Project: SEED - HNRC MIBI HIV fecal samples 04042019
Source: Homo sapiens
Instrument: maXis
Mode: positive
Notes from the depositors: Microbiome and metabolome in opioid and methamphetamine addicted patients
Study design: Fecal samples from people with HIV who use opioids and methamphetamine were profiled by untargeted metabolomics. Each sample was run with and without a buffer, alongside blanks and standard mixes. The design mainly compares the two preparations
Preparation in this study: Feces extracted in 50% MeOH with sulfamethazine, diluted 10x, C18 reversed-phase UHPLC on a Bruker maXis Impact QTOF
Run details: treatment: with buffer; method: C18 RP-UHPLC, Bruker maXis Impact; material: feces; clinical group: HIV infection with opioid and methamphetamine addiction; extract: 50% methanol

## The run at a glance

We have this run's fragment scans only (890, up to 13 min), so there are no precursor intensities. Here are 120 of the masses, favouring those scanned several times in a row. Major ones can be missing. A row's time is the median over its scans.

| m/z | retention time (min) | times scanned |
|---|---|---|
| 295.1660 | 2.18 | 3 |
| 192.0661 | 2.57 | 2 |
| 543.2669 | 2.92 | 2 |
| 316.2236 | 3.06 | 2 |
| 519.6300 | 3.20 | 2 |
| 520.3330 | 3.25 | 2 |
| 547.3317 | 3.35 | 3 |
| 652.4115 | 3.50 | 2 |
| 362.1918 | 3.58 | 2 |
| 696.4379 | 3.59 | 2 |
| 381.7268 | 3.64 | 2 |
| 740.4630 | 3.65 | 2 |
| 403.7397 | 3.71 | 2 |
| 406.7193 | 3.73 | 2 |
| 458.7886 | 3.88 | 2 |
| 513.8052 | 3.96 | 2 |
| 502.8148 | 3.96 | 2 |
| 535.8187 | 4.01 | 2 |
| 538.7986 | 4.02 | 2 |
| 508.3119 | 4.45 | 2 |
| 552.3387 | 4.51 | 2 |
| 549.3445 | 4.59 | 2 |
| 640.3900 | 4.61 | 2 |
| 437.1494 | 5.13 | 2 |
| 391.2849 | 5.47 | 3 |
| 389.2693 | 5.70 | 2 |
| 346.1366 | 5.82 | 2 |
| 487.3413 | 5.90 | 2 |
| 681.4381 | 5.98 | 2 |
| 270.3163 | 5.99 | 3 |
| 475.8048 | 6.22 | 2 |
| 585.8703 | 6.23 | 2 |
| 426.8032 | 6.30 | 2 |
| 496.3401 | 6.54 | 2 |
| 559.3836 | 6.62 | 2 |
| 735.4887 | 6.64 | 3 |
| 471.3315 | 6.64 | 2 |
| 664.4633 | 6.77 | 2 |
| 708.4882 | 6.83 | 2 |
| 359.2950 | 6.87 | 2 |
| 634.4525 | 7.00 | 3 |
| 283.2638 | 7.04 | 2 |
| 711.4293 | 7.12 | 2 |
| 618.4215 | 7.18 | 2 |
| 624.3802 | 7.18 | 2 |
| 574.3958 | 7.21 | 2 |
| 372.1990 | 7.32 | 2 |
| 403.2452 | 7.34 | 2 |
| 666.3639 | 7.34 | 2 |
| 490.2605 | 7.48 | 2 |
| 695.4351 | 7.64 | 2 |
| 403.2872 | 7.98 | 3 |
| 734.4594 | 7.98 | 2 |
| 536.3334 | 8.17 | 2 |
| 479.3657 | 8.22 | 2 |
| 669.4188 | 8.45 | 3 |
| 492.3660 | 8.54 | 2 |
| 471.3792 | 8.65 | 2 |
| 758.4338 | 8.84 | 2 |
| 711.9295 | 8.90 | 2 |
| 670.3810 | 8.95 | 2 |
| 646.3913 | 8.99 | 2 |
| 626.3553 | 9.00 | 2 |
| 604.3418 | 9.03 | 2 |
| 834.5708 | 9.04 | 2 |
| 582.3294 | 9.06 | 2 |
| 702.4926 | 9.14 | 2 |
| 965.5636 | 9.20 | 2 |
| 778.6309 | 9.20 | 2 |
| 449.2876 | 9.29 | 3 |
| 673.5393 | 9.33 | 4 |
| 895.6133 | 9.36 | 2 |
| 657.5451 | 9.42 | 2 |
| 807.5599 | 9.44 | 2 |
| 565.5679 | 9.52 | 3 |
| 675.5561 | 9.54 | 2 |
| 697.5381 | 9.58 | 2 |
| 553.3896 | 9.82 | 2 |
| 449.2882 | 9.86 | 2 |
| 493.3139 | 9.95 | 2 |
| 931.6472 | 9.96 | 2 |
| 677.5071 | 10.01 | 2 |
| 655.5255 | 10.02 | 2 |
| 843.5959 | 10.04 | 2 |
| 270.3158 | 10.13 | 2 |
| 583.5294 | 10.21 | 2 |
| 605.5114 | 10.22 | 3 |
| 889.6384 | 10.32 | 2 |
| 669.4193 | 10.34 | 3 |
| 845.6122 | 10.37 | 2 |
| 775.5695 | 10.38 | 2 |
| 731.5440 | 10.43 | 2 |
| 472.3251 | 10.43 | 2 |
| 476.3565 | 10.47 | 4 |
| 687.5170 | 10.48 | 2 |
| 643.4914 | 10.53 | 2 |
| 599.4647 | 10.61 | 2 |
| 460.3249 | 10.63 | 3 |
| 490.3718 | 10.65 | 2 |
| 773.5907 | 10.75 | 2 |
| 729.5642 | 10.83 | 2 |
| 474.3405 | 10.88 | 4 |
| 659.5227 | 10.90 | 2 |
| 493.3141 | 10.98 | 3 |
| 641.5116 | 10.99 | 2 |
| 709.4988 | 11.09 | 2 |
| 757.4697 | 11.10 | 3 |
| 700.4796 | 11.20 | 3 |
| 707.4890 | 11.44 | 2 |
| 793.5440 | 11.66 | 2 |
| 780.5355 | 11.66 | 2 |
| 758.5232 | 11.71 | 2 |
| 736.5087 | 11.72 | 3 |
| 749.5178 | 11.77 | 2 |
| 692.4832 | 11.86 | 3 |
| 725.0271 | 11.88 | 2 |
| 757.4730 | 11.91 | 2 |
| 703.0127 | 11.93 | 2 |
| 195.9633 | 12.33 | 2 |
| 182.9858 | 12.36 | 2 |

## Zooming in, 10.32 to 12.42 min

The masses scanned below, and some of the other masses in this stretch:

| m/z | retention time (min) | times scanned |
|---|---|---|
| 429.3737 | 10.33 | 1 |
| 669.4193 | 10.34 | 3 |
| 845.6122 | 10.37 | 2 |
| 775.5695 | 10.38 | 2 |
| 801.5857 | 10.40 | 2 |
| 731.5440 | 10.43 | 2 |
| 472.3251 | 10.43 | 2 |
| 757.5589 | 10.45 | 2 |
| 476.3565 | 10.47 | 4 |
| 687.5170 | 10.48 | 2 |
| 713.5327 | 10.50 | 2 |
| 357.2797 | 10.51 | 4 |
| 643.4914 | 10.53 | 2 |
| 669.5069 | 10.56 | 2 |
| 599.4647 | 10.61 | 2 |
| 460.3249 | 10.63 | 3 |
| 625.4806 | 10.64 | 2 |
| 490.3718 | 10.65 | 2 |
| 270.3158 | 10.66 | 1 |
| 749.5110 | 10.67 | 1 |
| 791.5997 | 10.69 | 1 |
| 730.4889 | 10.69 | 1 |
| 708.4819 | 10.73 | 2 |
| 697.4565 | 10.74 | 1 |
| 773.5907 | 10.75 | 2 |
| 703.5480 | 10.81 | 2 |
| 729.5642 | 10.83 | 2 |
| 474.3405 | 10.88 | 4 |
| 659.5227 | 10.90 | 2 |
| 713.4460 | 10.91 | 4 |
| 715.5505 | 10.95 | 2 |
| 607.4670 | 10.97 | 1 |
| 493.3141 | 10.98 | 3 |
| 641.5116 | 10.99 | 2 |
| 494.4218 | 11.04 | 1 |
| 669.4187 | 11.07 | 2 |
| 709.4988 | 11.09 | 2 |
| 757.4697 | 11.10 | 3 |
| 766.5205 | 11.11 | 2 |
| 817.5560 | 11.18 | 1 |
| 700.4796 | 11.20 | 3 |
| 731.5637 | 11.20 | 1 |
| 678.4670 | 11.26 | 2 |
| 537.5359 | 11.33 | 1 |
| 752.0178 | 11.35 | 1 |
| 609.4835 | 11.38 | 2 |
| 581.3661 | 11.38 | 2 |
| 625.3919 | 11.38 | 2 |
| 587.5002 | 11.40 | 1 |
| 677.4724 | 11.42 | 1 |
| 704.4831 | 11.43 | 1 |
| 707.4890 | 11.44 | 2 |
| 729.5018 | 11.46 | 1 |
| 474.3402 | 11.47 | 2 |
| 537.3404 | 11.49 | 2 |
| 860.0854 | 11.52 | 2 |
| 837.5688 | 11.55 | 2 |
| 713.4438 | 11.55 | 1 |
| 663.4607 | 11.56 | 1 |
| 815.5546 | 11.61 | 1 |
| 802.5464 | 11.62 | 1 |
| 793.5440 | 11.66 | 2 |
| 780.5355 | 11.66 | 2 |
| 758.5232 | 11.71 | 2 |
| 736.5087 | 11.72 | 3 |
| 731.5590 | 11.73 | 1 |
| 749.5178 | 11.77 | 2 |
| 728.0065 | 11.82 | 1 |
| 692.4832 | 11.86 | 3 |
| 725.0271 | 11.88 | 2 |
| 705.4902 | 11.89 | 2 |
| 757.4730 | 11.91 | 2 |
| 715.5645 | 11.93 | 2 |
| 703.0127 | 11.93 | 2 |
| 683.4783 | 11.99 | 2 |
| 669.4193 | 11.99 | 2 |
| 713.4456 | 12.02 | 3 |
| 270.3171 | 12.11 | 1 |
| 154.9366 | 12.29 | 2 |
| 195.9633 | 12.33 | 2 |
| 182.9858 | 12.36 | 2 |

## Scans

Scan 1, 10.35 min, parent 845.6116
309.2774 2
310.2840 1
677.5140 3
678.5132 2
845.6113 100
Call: Ion formula probably C48H86NaO10+. Another ion of the same compound would help confirm this.

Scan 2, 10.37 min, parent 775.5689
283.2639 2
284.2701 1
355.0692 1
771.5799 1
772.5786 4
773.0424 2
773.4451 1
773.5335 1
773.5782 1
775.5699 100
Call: Ion formula probably C44H80NaO9+. Another ion of the same compound would help confirm this.

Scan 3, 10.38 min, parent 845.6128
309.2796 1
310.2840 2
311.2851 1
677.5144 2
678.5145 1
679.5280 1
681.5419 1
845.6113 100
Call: Ion formula probably C48H86NaO10+. Another ion of the same compound would help confirm this.

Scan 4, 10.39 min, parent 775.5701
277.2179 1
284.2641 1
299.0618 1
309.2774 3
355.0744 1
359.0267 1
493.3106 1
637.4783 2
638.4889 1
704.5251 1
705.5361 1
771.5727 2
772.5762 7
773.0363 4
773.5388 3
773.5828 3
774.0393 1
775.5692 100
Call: Ion formula probably C44H80NaO9+. Another ion of the same compound would help confirm this.

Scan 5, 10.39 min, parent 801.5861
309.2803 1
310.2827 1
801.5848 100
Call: Ion formula probably C46H82NaO9+. Another ion of the same compound would help confirm this.

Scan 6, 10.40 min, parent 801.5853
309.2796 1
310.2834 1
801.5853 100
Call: C46H82NaO9+; most likely C46H82O9 as [M+Na]+. No structure assigned. Another ion of the same compound would help confirm this.
Annotated peaks:
m/z 309.2796 C20H37O2+
m/z 801.5853 precursor

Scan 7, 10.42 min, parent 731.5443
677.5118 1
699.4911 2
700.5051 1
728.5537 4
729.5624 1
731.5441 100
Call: Mass differences fit CH5N to 700.5051, 3 H2O to 677.5118. No formula scored well. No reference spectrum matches.

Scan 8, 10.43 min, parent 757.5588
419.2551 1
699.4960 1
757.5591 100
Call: Ion formula probably C44H78NaO8+. Another ion of the same compound would help confirm this.

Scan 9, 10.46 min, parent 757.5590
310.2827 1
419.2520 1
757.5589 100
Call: Ion formula probably C44H78NaO8+. Another ion of the same compound would help confirm this.

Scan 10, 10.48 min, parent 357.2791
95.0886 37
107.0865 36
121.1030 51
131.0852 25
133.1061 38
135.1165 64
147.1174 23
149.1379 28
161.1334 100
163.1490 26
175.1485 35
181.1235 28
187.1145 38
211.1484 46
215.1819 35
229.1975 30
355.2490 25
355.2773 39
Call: Ion formula C24H37O2+; adduct and structure open.

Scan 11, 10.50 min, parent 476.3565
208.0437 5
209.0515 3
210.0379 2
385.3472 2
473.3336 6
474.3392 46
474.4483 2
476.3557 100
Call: Formula candidates: C29H50NO2S+, score 0.10. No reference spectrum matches.

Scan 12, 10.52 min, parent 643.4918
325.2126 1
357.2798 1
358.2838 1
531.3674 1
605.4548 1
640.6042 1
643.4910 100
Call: Ion formula probably C38H68NaO6+. A better scan would help confirm this.

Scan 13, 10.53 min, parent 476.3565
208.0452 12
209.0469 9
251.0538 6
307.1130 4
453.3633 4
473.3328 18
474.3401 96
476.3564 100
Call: Formula candidates: C29H50NO2S+, score 0.61. Top candidate: [M+H]+ of C29H49NO2S. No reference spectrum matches.

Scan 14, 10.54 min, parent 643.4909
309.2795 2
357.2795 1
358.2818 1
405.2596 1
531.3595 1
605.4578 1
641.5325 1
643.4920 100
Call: Ion formula probably C38H68NaO6+. A better scan would help confirm this.

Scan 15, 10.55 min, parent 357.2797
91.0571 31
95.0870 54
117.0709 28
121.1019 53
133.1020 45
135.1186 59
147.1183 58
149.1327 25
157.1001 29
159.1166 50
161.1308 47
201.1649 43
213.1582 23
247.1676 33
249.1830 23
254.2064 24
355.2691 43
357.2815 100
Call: Ion formula probably C24H37O2+.

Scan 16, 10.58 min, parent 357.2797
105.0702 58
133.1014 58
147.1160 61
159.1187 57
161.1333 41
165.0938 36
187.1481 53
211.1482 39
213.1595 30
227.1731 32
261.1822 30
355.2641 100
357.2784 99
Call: Ion formula probably C24H37O2+.

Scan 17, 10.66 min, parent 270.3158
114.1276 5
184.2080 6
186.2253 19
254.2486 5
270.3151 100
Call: Ion formula C18H40N+; adduct and structure open.

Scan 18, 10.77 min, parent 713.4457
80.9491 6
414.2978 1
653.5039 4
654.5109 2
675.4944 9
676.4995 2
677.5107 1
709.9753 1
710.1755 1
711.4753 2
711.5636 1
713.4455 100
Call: Ion formula probably C37H62N4NaO8+. A better scan would help confirm this.

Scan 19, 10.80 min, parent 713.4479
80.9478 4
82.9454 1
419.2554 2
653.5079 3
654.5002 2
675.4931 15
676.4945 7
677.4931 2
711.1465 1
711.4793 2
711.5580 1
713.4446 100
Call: Ion formula probably C37H62N4NaO8+. A better scan would help confirm this.

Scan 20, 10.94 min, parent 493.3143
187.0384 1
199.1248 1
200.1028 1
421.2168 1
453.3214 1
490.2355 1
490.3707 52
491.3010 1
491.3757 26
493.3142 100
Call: Ion formula C26H46NaO7+; adduct and structure open. Another ion of the same compound would help confirm this.

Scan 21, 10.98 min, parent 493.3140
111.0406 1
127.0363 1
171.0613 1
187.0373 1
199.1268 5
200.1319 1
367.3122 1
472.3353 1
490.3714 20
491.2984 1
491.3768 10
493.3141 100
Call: Ion formula probably C26H46NaO7+. Another ion of the same compound would help confirm this.

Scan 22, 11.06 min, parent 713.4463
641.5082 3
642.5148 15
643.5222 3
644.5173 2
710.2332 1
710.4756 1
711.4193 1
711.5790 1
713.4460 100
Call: Ion formula probably C37H62N4NaO8+. A better scan would help confirm this.

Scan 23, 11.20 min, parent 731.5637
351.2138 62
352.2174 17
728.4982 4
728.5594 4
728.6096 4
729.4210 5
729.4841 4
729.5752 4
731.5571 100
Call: Formula candidates: C41H80O8P+, score 0.09. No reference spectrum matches.

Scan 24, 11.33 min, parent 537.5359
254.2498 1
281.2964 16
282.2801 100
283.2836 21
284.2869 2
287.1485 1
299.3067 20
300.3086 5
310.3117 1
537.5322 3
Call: [M+H]+ of C34H68N2O2; a weak lead is N-[2-(hexadecanoylamino)ethyl]hexadecanamide, CCCCCCCCCCCCCCCC(=O)NCCNC(=O)CCCCCCCCCCCCCCC or something close to it. Likely class: Fatty Acyls.
Annotated peaks:
m/z 281.2964 C18H37N2+
m/z 282.2801 C18H36NO+
m/z 299.3067 C18H39N2O+
m/z 537.5322 precursor

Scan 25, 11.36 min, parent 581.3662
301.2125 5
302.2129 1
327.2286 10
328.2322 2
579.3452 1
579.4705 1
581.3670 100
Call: Ion formula probably C30H54NaO9+. Another ion of the same compound would help confirm this.

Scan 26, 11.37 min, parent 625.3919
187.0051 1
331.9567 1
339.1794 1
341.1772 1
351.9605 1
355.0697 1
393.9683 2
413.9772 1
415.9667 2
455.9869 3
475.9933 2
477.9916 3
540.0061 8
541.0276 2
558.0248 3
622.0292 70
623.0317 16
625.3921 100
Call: Ion formula C32H58NaO10+; adduct and structure open. Another ion of the same compound would help confirm this.

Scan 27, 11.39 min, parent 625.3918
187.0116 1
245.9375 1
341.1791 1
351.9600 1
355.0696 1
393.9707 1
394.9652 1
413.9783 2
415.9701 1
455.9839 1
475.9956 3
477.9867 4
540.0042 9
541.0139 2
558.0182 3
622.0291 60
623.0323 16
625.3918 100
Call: Ion formula C32H58NaO10+; adduct and structure open. Another ion of the same compound would help confirm this.

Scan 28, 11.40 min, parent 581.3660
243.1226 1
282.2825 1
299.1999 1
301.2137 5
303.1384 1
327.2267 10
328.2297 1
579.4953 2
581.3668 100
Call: Ion formula probably C30H54NaO9+. Another ion of the same compound would help confirm this.

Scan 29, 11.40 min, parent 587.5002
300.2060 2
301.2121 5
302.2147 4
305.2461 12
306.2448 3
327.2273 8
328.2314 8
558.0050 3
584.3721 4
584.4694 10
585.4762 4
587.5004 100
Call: Ion formula probably C36H68NaO4+.

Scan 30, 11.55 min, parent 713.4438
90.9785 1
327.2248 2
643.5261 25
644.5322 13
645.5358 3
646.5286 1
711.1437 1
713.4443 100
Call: Ion formula probably C36H66NaO12+. Another ion of the same compound would help confirm this.

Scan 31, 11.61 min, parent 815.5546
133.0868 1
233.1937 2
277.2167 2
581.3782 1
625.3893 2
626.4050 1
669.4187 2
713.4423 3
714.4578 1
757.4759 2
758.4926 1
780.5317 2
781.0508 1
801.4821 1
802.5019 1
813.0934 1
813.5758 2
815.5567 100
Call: Fragments with one fitting formula: 133.0868 C6H13O3+. Commonly read as 133.0868 (polyethylene glycol unit), though other structures fit. No formula scored well. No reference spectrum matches.

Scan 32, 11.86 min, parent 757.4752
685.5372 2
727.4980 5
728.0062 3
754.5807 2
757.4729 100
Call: Ion formula probably C38H70NaO13+. Another ion of the same compound would help confirm this.

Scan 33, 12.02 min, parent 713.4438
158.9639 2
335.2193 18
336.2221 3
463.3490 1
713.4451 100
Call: C36H66NaO12+; most likely C36H66O12 as [M+Na]+. No structure assigned. Another ion of the same compound would help confirm this.
Annotated peaks:
m/z 335.2193 C18H32NaO4+
m/z 713.4451 precursor

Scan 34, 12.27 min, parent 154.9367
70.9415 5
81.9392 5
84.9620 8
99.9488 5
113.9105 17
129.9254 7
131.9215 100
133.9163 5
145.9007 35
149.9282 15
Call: Reads as inorganic or metal-containing ion.

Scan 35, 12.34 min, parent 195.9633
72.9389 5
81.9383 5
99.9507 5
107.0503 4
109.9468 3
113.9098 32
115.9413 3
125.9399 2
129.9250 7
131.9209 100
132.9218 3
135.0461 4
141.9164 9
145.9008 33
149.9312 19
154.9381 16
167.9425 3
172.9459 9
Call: Reads as inorganic or metal-containing ion.

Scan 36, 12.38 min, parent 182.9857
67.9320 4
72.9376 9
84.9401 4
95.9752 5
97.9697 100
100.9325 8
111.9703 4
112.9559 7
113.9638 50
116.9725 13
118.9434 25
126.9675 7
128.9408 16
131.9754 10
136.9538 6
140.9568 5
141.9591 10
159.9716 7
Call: Reads as inorganic or metal-containing ion.

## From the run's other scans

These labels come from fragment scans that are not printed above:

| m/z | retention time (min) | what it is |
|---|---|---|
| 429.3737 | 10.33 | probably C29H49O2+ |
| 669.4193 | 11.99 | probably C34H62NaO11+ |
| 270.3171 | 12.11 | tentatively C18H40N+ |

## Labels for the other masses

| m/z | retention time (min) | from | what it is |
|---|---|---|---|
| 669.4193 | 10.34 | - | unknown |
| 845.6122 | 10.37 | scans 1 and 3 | tentatively C48H86NaO10+, in a PEG-type series, so probably a contaminant |
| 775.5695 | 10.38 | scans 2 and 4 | tentatively C44H80NaO9+ |
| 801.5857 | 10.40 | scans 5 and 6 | probably C46H82O9 [M+Na]+, in a PEG-type series, so probably a contaminant |
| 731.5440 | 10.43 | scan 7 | unknown |
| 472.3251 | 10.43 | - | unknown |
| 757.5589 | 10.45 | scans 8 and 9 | tentatively C44H78NaO8+, in a PEG-type series, so probably a contaminant |
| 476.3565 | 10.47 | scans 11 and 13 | unknown |
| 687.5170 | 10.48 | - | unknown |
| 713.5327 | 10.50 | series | likely a PEG-type polymer or detergent, one of a series 44.026 Da apart in neutral mass |
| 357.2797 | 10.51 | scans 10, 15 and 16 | probably C24H37O2+ |
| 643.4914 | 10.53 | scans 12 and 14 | tentatively C38H68NaO6+ |
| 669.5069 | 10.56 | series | likely a PEG-type polymer or detergent, one of a series 44.026 Da apart in neutral mass |
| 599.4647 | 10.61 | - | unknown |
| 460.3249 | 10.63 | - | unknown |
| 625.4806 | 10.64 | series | likely a PEG-type polymer or detergent, one of a series 44.026 Da apart in neutral mass |
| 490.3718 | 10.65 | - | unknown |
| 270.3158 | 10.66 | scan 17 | probably C18H40N+ |
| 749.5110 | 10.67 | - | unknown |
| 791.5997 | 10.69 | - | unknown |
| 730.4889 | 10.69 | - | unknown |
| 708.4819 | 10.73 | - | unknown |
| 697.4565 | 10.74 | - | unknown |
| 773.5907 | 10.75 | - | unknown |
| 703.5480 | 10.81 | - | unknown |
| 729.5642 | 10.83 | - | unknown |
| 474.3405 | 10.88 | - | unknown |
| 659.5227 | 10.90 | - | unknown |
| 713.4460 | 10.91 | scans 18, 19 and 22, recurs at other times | tentatively C37H62N4NaO8+ (perhaps background, or a peak's tail) |
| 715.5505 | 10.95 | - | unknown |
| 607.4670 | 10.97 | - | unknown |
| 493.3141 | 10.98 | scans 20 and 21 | probably C26H46NaO7+ |
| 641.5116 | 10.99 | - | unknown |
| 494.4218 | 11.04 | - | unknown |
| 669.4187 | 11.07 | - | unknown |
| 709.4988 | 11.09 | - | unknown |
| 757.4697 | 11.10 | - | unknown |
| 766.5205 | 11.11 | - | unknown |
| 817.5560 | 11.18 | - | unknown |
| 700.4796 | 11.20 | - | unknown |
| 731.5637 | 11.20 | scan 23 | unknown |
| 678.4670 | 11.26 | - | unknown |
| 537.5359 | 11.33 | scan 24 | tentatively N-[2-(hexadecanoylamino)ethyl]hexadecanamide or an isomer, C34H68N2O2 [M+H]+, usually a lab contaminant |
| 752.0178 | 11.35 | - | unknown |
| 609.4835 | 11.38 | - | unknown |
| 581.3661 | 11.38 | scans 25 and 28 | tentatively C30H54NaO9+ |
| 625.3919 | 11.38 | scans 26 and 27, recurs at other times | probably C32H58NaO10+ (perhaps background, or a peak's tail) |
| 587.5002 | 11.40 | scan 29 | tentatively C36H68NaO4+ |
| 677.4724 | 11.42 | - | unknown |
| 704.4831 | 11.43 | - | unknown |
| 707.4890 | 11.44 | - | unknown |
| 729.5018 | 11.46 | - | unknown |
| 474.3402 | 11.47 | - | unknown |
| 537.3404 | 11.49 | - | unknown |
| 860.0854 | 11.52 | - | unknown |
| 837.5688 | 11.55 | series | likely a PEG-type polymer or detergent, one of a series 44.026 Da apart in neutral mass |
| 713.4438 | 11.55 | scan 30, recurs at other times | tentatively C36H66NaO12+ (perhaps background, or a peak's tail) |
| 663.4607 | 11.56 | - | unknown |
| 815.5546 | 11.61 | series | likely a PEG-type polymer or detergent, one of a series 44.026 Da apart in neutral mass |
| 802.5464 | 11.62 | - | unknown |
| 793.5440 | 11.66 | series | likely a PEG-type polymer or detergent, one of a series 44.026 Da apart in neutral mass |
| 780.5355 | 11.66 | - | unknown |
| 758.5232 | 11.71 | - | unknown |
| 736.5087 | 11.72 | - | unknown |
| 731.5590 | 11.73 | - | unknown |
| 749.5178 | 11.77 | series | likely a PEG-type polymer or detergent, one of a series 44.026 Da apart in neutral mass |
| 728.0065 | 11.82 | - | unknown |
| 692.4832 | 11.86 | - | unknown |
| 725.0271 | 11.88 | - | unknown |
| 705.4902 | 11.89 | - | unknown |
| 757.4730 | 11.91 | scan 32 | tentatively C38H70NaO13+ |
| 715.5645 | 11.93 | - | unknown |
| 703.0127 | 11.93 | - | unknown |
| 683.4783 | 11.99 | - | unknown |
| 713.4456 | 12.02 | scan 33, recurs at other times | probably C36H66O12 [M+Na]+ (perhaps background, or a peak's tail) |
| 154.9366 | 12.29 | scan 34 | probably an inorganic or metal-containing ion |
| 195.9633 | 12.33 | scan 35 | probably an inorganic or metal-containing ion |
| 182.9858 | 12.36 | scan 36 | probably an inorganic or metal-containing ion |